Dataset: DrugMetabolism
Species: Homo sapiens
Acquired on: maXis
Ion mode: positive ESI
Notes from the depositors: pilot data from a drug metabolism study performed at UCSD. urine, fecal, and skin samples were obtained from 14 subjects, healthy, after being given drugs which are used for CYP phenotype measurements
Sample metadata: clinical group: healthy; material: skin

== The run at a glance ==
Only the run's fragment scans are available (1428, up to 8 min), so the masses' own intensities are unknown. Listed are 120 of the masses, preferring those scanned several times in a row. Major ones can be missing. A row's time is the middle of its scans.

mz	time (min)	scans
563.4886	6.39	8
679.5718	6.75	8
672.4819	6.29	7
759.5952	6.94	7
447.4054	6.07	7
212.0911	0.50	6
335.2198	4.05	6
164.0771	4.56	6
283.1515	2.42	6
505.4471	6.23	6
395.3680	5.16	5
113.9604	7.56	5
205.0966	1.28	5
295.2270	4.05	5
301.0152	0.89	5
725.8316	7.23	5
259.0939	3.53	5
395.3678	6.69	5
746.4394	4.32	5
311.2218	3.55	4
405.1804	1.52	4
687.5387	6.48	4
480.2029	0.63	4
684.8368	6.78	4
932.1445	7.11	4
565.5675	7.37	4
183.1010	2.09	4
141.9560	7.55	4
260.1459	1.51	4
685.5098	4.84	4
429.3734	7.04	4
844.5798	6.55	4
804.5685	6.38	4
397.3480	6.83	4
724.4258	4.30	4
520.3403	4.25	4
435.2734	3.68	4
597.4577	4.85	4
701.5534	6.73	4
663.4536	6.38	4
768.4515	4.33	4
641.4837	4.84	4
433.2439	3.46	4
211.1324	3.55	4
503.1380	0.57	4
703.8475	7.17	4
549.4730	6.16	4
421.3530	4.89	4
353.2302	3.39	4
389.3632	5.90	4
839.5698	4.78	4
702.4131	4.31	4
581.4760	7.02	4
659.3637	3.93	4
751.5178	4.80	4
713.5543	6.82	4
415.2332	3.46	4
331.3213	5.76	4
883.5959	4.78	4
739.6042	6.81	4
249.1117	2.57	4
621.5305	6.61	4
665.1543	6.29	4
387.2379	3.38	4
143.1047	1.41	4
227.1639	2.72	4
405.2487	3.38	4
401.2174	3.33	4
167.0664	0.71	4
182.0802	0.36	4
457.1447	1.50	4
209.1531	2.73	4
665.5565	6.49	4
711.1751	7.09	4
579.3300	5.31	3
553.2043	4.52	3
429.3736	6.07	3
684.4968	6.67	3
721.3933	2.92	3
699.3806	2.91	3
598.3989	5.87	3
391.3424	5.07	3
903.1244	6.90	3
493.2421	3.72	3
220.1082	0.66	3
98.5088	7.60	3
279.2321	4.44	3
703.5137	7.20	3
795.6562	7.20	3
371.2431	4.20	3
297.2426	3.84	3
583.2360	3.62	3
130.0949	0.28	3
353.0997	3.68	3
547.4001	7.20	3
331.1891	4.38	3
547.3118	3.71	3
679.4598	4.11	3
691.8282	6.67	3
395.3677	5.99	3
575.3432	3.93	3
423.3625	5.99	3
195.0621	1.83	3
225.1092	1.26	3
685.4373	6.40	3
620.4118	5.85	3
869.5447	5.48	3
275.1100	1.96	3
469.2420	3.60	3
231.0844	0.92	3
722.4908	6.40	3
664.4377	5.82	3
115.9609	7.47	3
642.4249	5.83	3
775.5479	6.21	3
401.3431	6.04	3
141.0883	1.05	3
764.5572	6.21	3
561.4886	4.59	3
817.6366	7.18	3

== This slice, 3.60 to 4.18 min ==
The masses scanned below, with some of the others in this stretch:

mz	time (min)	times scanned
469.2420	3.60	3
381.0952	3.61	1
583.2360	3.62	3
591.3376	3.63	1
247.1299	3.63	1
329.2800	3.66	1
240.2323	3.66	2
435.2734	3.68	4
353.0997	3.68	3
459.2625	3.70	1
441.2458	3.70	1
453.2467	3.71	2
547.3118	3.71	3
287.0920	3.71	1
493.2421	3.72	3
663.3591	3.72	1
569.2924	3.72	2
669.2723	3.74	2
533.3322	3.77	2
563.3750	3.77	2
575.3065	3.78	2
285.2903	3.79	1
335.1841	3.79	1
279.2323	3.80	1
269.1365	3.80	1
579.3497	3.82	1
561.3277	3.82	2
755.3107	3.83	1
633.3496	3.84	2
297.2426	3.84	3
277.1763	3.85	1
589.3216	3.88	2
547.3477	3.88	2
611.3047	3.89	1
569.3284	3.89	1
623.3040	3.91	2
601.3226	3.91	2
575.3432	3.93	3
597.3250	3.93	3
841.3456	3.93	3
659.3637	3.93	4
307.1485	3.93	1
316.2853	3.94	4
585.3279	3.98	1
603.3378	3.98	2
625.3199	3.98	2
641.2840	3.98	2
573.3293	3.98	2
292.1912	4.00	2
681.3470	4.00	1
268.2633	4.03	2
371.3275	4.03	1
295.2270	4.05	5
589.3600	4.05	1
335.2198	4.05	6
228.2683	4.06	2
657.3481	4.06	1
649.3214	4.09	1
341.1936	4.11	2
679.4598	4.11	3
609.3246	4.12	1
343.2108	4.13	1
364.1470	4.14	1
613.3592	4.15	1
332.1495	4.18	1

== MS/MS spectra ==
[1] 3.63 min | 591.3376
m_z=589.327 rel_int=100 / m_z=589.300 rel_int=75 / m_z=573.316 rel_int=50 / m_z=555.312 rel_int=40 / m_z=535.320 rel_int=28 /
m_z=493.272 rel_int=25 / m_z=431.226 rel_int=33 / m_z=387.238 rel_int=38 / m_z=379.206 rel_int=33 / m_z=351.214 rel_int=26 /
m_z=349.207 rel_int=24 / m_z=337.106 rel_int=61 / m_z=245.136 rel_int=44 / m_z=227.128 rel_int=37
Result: Losses from the precursor: 2 H2O to 555.312.

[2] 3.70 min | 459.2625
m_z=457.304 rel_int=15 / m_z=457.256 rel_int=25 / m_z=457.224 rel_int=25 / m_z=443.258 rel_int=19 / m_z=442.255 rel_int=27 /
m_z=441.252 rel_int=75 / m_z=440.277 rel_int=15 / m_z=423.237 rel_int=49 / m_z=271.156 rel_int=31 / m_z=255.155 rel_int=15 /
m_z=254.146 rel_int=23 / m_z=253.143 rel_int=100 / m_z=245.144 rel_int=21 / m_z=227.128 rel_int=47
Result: Losses from the precursor: H2O to 441.252, 2 H2O to 423.237. Tentative formulas, best first: C21H39N4O5S+ 0.10.

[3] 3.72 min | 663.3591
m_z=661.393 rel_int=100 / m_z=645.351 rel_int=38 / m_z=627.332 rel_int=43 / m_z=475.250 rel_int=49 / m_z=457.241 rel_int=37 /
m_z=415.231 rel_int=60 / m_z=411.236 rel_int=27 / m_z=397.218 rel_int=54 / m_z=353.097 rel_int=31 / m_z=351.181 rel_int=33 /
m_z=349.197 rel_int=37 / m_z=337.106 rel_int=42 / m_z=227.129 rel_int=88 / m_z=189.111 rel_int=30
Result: Losses from the precursor: H2O to 645.351, 2 H2O to 627.332.

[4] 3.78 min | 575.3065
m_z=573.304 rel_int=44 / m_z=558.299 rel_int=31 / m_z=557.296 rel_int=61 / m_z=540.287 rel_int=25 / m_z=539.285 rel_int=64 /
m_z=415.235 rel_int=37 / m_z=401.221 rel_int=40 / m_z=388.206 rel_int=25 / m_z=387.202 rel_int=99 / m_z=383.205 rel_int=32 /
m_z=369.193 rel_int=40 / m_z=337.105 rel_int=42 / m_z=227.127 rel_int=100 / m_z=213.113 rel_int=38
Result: Ion formula probably C28H47O12+.
Annotated peaks:
- 213.113 C11H17O4+
- 227.127 C12H19O4+
- 383.205 C20H31O7+
- 387.202 C19H31O8+
- 415.235 C21H35O8+
- 539.285 C28H43O10+
- 557.296 C28H45O11+

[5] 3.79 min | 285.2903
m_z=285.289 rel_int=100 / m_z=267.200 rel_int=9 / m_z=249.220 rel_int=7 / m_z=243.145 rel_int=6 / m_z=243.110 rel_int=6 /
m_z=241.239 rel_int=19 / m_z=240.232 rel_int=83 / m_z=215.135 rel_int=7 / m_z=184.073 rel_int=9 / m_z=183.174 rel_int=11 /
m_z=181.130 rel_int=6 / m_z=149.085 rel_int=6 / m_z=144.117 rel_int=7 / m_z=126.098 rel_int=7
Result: Ion formula probably C17H37N2O+. Estimated probability 0.57.
Chance of each structure for C17H36N2O [M+H]+:
- N-[2-(dimethylamino)ethyl]tridecanamide, CCCCCCCCCCCCC(=O)NCCN(C)C 9%
- N-[3-(Dimethylamino)propyl]dodecanamide, CCCCCCCCCCCC(=O)NCCCN(C)C 9%
- N-[3-(ethylamino)propyl]dodecanamide, CCCCCCCCCCCC(=O)NCCCNCC 4%
- none of these 78%
Annotated peaks:
- 183.174 C12H23O+
- 240.232 C15H30NO+
- 285.289 precursor

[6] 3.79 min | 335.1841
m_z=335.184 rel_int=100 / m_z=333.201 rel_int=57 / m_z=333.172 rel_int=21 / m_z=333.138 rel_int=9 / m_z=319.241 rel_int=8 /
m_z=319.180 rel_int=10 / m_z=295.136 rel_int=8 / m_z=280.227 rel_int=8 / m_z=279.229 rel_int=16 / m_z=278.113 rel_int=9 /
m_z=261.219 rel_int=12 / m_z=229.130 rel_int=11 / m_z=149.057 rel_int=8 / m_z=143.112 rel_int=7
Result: Ion formula probably C19H27O5+. This spectrum alone may not be enough to confirm it.

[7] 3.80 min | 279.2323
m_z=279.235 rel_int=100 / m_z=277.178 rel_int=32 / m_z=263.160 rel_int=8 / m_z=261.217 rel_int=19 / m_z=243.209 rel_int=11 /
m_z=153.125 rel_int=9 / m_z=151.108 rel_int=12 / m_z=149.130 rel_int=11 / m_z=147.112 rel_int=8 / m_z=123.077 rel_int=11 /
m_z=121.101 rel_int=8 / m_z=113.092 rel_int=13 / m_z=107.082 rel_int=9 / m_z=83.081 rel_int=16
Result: Losses from the precursor: 2 H2O to 243.209.

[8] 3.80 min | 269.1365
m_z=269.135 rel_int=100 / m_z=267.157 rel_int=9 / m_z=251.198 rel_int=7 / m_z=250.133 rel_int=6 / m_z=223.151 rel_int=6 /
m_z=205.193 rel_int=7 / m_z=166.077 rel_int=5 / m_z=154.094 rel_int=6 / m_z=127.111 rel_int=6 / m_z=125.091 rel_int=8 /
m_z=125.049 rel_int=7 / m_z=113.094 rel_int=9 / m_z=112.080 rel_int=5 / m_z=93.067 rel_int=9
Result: Ion formula probably C14H21O5+. A better scan would help confirm this.

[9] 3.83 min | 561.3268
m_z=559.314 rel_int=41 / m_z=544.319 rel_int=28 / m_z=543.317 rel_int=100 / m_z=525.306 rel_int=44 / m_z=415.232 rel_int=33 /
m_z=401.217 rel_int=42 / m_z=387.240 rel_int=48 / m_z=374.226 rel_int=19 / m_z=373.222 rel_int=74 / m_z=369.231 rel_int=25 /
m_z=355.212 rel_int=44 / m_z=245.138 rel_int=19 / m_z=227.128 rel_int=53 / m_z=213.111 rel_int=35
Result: Ion formula probably C28H49O11+.
Annotated peaks:
- 213.111 C11H17O4+
- 227.128 C12H19O4+
- 245.138 C12H21O5+
- 355.212 C19H31O6+
- 373.222 C19H33O7+
- 387.240 C20H35O7+
- 401.217 C20H33O8+
- 415.232 C21H35O8+
- 525.306 C28H45O9+
- 543.317 C28H47O10+

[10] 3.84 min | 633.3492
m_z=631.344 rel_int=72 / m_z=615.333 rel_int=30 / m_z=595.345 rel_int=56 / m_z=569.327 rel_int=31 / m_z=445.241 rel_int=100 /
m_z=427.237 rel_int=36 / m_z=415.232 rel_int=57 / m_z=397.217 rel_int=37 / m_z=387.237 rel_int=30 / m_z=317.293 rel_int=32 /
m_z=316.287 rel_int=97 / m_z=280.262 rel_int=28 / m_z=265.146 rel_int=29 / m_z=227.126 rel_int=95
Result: Losses from the precursor: H2O to 615.333, CH2O2 + H2O to 569.327.

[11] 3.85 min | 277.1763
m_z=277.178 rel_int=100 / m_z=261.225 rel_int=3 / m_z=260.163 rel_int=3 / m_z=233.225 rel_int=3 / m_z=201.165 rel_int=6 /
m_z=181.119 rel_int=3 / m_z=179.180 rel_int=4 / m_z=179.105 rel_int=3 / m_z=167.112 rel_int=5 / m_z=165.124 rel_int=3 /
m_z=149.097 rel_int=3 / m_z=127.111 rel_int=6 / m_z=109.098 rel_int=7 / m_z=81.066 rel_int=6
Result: Ion formula probably C15H26NaO3+. A better scan would help confirm this.

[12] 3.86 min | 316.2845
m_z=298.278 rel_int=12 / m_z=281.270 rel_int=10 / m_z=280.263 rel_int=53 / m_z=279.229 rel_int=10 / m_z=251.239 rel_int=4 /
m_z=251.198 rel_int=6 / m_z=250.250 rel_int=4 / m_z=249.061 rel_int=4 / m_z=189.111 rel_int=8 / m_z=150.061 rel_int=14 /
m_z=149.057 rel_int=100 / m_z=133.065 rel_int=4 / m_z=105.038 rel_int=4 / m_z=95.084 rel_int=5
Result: Ion formula probably C18H38NO3+. Some main peaks are unassigned, so the spectrum may be mixed.

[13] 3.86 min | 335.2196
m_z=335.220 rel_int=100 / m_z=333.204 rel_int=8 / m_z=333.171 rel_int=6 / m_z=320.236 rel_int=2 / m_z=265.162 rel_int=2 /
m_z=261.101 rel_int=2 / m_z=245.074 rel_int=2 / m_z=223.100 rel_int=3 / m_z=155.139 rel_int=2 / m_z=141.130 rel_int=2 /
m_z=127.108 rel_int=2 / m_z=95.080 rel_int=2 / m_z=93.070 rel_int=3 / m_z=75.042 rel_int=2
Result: Ion formula probably C20H31O4+. A better scan would help confirm this.

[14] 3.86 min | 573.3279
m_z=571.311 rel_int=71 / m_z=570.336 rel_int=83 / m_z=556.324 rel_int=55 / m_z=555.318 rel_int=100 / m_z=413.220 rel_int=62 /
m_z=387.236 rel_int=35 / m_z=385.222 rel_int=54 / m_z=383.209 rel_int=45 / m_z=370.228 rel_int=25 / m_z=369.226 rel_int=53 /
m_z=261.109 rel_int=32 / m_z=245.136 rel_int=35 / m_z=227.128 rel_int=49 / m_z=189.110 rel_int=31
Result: Losses from the precursor: H2O to 555.318.

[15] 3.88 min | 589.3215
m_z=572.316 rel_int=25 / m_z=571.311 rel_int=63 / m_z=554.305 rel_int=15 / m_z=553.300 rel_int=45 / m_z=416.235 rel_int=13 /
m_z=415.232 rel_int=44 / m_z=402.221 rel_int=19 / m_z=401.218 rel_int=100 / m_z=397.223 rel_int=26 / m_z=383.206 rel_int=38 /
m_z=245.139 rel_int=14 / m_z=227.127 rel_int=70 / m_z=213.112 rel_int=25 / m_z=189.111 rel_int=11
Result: Ion formula probably C29H49O12+.
Annotated peaks:
- 189.111 C9H17O4+
- 213.112 C11H17O4+
- 227.127 C12H19O4+
- 245.139 C12H21O5+
- 383.206 C20H31O7+
- 397.223 C21H33O7+
- 401.218 C20H33O8+
- 415.232 C21H35O8+
- 553.300 C29H45O10+
- 571.311 C29H47O11+

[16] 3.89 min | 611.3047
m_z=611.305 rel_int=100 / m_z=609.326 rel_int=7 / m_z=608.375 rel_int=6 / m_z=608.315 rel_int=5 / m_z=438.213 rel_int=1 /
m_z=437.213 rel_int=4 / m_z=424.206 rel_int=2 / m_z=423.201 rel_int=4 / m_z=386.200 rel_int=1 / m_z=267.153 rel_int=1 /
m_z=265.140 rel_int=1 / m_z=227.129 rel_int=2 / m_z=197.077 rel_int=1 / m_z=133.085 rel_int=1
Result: The ion is C29H48NaO12+. This ion alone may not settle the call.

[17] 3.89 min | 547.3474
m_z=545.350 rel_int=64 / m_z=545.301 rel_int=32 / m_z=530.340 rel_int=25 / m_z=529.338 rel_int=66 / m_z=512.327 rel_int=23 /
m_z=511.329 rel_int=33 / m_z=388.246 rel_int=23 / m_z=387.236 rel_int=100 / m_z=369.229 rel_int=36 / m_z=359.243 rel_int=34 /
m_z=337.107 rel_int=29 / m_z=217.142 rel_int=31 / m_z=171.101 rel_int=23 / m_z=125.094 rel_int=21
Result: Ion formula probably C28H51O10+.
Annotated peaks:
- 171.101 C9H15O3+
- 217.142 C11H21O4+
- 359.243 C19H35O6+
- 369.229 C20H33O6+
- 387.236 C20H35O7+
- 511.329 C28H47O8+
- 529.338 C28H49O9+

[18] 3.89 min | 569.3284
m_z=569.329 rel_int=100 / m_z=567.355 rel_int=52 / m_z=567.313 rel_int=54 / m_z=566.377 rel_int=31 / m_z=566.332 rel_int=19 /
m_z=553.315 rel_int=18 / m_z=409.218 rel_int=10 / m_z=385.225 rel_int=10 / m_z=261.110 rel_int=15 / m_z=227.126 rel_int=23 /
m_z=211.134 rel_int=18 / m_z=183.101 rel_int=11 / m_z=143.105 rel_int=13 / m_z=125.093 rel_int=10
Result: Ion formula probably C28H50NaO10+. This ion alone may not settle the call.

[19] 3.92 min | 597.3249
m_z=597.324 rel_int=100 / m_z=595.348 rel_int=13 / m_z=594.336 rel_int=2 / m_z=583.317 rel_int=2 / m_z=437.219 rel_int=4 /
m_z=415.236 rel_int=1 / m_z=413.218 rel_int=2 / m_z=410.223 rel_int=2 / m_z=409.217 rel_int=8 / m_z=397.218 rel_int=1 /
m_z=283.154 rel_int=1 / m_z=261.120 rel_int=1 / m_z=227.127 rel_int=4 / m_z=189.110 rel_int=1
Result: The ion is C29H50NaO11+. A better scan would help confirm this.

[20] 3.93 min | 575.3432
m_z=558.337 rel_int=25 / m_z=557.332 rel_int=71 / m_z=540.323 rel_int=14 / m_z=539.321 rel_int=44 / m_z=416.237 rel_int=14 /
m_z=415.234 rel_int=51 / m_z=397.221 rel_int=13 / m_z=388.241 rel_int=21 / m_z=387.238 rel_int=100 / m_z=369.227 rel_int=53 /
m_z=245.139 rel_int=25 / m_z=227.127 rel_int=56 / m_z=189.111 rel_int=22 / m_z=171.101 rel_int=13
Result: Ion formula probably C29H51O11+.
Annotated peaks:
- 171.101 C9H15O3+
- 189.111 C9H17O4+
- 227.127 C12H19O4+
- 245.139 C12H21O5+
- 369.227 C20H33O6+
- 387.238 C20H35O7+
- 397.221 C21H33O7+
- 415.234 C21H35O8+
- 539.321 C29H47O9+
- 557.332 C29H49O10+

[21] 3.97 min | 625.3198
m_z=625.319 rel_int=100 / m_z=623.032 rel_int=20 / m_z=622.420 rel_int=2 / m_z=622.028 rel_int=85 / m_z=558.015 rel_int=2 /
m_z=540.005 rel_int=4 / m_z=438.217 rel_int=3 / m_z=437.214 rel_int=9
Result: The ion is C30H50NaO12+. This ion alone may not settle the call. Some main peaks are unassigned, so the spectrum may be mixed.

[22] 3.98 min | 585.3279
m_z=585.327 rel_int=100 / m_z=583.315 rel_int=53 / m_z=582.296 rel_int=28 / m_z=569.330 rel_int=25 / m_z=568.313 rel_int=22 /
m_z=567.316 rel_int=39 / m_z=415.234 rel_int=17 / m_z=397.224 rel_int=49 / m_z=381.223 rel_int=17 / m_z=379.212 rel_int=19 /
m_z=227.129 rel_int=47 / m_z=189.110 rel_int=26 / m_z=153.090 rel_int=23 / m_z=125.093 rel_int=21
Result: The ion is C30H49O11+. This ion alone may not settle the call.

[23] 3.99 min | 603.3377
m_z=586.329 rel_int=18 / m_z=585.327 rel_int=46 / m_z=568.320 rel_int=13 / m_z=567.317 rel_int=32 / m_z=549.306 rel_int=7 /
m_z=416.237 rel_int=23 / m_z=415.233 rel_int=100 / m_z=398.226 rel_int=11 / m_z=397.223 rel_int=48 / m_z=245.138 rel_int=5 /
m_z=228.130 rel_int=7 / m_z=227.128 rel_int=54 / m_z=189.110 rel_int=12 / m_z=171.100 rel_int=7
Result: Ion formula probably C30H51O12+.
Annotated peaks:
- 171.100 C9H15O3+
- 189.110 C9H17O4+
- 227.128 C12H19O4+
- 245.138 C12H21O5+
- 397.223 C21H33O7+
- 415.233 C21H35O8+
- 549.306 C30H45O9+
- 567.317 C30H47O10+
- 585.327 C30H49O11+

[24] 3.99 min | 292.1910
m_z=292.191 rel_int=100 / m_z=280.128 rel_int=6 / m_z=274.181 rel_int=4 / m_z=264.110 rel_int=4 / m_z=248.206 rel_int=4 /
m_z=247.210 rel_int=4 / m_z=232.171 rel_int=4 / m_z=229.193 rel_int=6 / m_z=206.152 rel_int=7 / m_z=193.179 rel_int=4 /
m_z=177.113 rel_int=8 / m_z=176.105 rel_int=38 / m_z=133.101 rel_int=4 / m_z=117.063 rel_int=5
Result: C17H26NO3+; most likely C17H25NO3 as [M+H]+. No structure assigned. Estimated probability 0.74.
Annotated peaks:
- 133.101 C10H13+
- 176.105 C11H14NO+
- 206.152 C13H20NO+
- 232.171 C15H22NO+
- 274.181 C17H24NO2+
- 292.191 precursor

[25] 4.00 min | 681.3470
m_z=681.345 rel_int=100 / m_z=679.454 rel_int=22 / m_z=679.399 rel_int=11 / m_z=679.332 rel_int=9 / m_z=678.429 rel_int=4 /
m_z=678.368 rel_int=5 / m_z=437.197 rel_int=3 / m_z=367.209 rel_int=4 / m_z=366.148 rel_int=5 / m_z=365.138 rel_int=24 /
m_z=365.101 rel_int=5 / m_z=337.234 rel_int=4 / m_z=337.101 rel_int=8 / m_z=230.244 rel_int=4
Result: Ion formula probably C33H54NaO13+. This ion alone may not settle the call.

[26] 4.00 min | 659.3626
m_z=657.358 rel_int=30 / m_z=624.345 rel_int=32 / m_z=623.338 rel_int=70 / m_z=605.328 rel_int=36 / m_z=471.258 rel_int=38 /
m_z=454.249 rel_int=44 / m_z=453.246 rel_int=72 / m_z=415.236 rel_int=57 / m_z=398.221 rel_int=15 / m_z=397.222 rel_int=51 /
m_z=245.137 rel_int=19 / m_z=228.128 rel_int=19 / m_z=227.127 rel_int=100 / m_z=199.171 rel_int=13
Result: Ion formula probably C33H55O13+. Estimated probability 0.72.
Annotated peaks:
- 227.127 C12H19O4+
- 245.137 C12H21O5+
- 397.222 C21H33O7+
- 453.246 C24H37O8+
- 471.258 C24H39O9+
- 605.328 C33H49O10+
- 623.338 C33H51O11+

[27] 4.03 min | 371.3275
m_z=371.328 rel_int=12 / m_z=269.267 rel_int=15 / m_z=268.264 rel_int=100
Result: Ion formula probably C21H43N2O3+. Estimated probability 0.77.
Annotated peaks:
- 268.264 C17H34NO+
- 371.328 precursor

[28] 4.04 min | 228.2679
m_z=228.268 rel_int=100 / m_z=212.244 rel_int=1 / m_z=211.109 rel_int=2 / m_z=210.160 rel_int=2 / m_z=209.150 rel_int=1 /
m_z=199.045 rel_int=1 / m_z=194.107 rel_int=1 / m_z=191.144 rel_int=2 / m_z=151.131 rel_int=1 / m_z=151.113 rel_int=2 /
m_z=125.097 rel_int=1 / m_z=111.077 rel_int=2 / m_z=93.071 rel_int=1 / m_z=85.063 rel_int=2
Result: Ion formula probably C15H34N+. A better scan would help confirm this.

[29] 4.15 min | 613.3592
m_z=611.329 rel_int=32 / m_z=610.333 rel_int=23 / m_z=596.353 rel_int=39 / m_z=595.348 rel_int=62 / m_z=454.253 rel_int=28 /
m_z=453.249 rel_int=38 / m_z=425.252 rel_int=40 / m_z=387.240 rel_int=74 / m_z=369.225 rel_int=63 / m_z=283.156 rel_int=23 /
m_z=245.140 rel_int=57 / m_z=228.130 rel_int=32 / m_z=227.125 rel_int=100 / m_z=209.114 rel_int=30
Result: Losses from the precursor: H2O to 595.348. Tentative formulas, best first: C39H47F2N2O2+ 0.90. The first would be C39H46F2N2O2 as [M+H]+. If C39H47F2N2O2+: fragment formulas: 595.348 C39H45F2N2O+, 453.249 C30H33N2O2+, 227.125 C13H17F2O+, 209.114 C13H15F2+.

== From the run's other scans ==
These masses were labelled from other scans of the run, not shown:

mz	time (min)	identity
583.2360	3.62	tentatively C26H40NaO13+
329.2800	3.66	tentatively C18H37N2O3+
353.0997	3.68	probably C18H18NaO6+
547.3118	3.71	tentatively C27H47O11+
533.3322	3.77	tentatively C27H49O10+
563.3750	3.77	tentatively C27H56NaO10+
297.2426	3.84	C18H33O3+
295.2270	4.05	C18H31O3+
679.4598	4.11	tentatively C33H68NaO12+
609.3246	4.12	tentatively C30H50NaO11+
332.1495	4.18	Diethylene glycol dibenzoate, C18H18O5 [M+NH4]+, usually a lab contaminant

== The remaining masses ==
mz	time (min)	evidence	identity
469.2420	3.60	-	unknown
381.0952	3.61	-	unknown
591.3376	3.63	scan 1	unknown
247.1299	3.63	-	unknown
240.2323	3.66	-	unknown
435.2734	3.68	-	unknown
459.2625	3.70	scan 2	unknown
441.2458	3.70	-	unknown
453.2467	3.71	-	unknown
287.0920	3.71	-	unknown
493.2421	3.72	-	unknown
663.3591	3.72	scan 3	unknown
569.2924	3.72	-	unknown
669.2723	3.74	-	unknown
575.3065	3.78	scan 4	tentatively C28H47O12+
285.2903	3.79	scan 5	tentatively C17H37N2O+
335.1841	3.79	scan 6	tentatively C19H27O5+
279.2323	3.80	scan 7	unknown
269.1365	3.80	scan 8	tentatively C14H21O5+
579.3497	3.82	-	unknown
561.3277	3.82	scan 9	tentatively C28H49O11+
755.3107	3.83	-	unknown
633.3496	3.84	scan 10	unknown
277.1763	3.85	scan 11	tentatively C15H26NaO3+
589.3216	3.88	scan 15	tentatively C29H49O12+
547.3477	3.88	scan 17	tentatively C28H51O10+
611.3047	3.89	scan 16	probably C29H48NaO12+
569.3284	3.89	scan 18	tentatively C28H50NaO10+
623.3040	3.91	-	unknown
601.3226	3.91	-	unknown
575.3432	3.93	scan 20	tentatively C29H51O11+
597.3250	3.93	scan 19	probably C29H50NaO11+
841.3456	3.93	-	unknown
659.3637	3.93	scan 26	tentatively C33H55O13+
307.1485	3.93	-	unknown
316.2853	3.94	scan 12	tentatively C18H38NO3+ (the spectrum may be mixed)
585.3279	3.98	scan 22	probably C30H49O11+
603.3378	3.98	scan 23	tentatively C30H51O12+
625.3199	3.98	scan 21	probably C30H50NaO12+ (the spectrum may be mixed)
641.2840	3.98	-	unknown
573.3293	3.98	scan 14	unknown
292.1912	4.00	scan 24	probably C17H25NO3 [M+H]+
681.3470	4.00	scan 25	tentatively C33H54NaO13+
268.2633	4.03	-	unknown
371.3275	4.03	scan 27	tentatively C21H43N2O3+
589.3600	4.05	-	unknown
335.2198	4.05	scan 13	tentatively C20H31O4+
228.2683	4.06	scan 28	tentatively C15H34N+
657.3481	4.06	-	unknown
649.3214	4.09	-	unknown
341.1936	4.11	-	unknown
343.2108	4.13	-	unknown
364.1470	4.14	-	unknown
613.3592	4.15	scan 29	unknown